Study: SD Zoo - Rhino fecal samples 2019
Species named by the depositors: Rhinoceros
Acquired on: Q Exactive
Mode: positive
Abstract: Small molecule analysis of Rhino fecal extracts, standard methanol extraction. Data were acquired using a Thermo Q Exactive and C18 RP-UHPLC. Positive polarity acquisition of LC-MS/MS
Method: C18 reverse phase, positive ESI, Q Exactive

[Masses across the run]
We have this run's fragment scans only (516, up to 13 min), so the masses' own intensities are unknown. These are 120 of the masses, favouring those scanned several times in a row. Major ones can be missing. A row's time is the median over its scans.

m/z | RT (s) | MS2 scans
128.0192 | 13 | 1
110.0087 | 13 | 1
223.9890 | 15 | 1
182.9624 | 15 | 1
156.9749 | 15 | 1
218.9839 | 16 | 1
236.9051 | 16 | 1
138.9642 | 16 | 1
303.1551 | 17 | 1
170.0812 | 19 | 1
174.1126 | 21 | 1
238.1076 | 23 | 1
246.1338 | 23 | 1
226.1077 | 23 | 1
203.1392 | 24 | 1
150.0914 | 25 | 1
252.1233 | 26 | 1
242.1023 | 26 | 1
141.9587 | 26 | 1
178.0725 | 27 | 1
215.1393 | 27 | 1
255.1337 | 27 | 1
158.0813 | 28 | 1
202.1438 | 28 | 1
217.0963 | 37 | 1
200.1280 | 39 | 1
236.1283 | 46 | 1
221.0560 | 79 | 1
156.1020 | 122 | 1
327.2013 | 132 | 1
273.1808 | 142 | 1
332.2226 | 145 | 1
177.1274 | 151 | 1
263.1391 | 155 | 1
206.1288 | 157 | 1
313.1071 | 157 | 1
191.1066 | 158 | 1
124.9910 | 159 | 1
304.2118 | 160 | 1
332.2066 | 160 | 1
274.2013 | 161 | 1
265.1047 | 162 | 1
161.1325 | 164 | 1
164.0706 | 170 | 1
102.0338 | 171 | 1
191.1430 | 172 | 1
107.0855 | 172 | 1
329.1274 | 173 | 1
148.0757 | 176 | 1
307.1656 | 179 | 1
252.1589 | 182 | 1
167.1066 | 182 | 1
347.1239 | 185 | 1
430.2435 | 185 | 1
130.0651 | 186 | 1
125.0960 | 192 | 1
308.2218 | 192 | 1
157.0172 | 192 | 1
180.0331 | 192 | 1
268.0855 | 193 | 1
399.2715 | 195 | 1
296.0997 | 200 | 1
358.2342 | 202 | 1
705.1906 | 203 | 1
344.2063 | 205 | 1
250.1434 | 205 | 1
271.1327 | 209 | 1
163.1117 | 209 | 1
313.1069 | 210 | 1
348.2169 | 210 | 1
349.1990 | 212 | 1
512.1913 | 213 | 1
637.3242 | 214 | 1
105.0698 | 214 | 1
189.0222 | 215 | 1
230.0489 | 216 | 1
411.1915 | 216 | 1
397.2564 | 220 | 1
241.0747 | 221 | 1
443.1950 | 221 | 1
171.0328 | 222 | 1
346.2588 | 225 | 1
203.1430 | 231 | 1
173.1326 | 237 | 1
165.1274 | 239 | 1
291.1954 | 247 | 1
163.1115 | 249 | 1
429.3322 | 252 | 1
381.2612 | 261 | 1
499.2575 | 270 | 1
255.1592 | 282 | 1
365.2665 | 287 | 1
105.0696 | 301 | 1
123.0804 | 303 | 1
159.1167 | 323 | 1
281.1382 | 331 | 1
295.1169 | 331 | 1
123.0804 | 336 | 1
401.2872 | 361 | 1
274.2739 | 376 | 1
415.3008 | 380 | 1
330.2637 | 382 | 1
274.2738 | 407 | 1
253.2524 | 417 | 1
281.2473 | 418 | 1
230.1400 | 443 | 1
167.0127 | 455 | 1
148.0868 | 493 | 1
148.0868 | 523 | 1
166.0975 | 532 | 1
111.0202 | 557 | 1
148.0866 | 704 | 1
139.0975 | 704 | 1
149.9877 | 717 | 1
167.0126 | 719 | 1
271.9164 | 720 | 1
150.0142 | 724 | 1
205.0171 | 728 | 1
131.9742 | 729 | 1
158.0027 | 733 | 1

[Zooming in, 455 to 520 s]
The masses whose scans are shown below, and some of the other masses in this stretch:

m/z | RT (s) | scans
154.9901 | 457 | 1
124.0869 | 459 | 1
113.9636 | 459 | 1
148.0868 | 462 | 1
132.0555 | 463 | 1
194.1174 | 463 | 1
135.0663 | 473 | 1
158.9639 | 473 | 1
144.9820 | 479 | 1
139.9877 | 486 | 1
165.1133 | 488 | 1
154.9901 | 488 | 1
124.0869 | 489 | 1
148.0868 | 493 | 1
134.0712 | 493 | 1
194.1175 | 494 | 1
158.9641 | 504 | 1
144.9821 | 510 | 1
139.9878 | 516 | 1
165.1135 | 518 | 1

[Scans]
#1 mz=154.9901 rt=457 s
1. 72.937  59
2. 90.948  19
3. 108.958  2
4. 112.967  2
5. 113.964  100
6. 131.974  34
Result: Likely inorganic or metal-containing ion. (p = 0.80)

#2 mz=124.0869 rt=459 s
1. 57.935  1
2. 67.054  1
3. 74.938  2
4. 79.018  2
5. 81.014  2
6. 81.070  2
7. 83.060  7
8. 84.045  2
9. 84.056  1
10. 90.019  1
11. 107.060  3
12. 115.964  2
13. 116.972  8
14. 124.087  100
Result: The ion is C6H10N3+.

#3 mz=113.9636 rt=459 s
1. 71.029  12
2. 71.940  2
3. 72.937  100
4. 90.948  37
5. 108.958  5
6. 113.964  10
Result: Reads as iron adduct ion (FeC2H4NO+). (p = 0.97)

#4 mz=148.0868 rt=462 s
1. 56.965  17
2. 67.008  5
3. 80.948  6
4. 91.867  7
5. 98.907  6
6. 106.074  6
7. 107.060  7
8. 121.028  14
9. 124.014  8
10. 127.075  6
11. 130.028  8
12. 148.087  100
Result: Best ion formula, uncertain: C8H10N3+. A better scan would help confirm this.

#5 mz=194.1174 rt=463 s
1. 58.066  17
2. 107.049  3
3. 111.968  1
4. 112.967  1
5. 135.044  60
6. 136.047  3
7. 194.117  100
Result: [M]+ of C11H16NO2; best candidate, uncertain: (4-carboxyphenyl)methyl-trimethylazanium, C[N+](C)(C)Cc1ccc(C(=O)O)cc1. (p = 0.58).
Chance of each structure for C11H16NO2 [M]+: (4-carboxyphenyl)methyl-trimethylazanium, C[N+](C)(C)Cc1ccc(C(=O)O)cc1 58%; (3-carboxyphenyl)methyl-trimethylazanium, C[N+](C)(C)Cc1cccc(C(=O)O)c1 6%; something else 36%
Peak assignments: 58.066 C3H8N+; 107.049 C7H7O+; 135.044 C8H7O2+; 194.117 C11H16NO2+ (precursor)

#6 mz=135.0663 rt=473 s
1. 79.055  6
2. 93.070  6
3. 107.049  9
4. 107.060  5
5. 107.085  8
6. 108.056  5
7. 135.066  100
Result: Best ion formula, uncertain: C6H7N4+. A better scan would help confirm this.

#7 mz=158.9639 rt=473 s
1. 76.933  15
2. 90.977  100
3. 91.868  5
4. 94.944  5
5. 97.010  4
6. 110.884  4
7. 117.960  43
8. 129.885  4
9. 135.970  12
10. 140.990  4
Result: Likely salt cluster ion. (p = 0.80)

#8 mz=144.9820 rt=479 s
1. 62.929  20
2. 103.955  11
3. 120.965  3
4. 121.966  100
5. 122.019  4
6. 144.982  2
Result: Likely inorganic or metal-containing ion. (p = 0.80)

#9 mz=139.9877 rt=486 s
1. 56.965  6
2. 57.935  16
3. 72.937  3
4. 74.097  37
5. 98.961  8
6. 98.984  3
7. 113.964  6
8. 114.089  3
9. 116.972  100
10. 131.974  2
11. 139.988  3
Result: Likely inorganic or metal-containing ion. (p = 0.80)

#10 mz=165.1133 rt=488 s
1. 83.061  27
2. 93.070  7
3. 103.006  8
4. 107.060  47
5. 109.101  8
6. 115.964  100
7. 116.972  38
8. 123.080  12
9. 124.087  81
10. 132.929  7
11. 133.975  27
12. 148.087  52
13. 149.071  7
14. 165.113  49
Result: Best ion formula, uncertain: C8H13N4+. (p = 0.88).
Peak assignments: 83.061 C4H7N2+; 107.060 C6H7N2+; 124.087 C6H10N3+; 148.087 C8H10N3+; 165.113 C8H13N4+ (precursor)

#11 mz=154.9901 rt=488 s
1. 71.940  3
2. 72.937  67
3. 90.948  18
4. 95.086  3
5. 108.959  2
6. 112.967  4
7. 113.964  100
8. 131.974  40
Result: Likely inorganic or metal-containing ion. (p = 0.80)

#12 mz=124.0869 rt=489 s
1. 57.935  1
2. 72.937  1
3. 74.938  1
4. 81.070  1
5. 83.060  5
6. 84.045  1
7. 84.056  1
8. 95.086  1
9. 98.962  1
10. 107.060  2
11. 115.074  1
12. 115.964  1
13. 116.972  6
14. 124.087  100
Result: The ion is C6H10N3+.

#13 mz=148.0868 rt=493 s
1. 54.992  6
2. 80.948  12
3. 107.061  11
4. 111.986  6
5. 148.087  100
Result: Best ion formula, uncertain: C8H10N3+. A better scan would help confirm this.

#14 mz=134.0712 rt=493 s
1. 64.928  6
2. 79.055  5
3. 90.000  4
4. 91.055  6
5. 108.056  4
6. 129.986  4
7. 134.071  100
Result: Best ion formula, uncertain: C7H8N3+. A better scan would help confirm this.

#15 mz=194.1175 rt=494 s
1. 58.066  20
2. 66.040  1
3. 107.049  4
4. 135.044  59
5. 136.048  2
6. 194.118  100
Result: [M]+ of C11H16NO2; best candidate, uncertain: (4-carboxyphenyl)methyl-trimethylazanium, C[N+](C)(C)Cc1ccc(C(=O)O)cc1. (p = 0.58).
Chance of each structure for C11H16NO2 [M]+: (4-carboxyphenyl)methyl-trimethylazanium, C[N+](C)(C)Cc1ccc(C(=O)O)cc1 58%; (3-carboxyphenyl)methyl-trimethylazanium, C[N+](C)(C)Cc1cccc(C(=O)O)c1 6%; something else 36%
Peak assignments: 58.066 C3H8N+; 107.049 C7H7O+; 135.044 C8H7O2+; 194.118 C11H16NO2+ (precursor)

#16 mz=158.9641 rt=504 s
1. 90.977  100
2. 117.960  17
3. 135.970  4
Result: Likely salt cluster ion. (p = 0.80)

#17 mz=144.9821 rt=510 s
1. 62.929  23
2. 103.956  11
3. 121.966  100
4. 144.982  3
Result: Likely inorganic or metal-containing ion. (p = 0.80)

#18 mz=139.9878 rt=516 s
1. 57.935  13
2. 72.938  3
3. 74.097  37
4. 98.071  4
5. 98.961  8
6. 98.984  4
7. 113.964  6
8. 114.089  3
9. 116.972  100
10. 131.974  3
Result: Likely inorganic or metal-containing ion. A better scan would help confirm this. (p = 0.78)

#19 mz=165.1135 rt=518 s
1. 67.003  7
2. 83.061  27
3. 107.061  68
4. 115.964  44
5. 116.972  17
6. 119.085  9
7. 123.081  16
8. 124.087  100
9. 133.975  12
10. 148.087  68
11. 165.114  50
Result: Best ion formula, uncertain: C8H13N4+. (p = 0.88).
Peak assignments: 83.061 C4H7N2+; 107.061 C6H7N2+; 124.087 C6H10N3+; 148.087 C8H10N3+; 165.114 C8H13N4+ (precursor)

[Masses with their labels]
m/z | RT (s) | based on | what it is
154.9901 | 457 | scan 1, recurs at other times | probably an inorganic or metal-containing ion (perhaps background, or a peak's tail)
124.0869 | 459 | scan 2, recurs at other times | probably C6H10N3+ (perhaps background, or a peak's tail)
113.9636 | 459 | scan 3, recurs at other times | probably an iron adduct ion (perhaps background, or a peak's tail)
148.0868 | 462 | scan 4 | tentatively C8H10N3+
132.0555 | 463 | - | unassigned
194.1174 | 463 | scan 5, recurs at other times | tentatively (4-carboxyphenyl)methyl-trimethylazanium, C11H16NO2 [M]+, usually a lab contaminant (perhaps background, or a peak's tail)
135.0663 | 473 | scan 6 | tentatively C6H7N4+
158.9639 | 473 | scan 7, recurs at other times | probably a salt cluster ion (perhaps background, or a peak's tail)
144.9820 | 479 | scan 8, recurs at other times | probably an inorganic or metal-containing ion (perhaps background, or a peak's tail)
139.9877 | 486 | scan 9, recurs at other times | probably an inorganic or metal-containing ion (perhaps background, or a peak's tail)
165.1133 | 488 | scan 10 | tentatively C8H13N4+
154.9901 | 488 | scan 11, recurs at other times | probably an inorganic or metal-containing ion (perhaps background, or a peak's tail)
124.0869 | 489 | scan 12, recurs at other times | probably C6H10N3+ (perhaps background, or a peak's tail)
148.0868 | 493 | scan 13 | tentatively C8H10N3+
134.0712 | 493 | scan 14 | tentatively C7H8N3+
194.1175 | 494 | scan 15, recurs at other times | tentatively (4-carboxyphenyl)methyl-trimethylazanium, C11H16NO2 [M]+, usually a lab contaminant (perhaps background, or a peak's tail)
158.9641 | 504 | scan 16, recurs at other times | probably a salt cluster ion (perhaps background, or a peak's tail)
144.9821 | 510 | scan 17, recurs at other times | probably an inorganic or metal-containing ion (perhaps background, or a peak's tail)
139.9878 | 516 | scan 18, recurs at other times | probably an inorganic or metal-containing ion (perhaps background, or a peak's tail)
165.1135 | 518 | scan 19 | tentatively C8H13N4+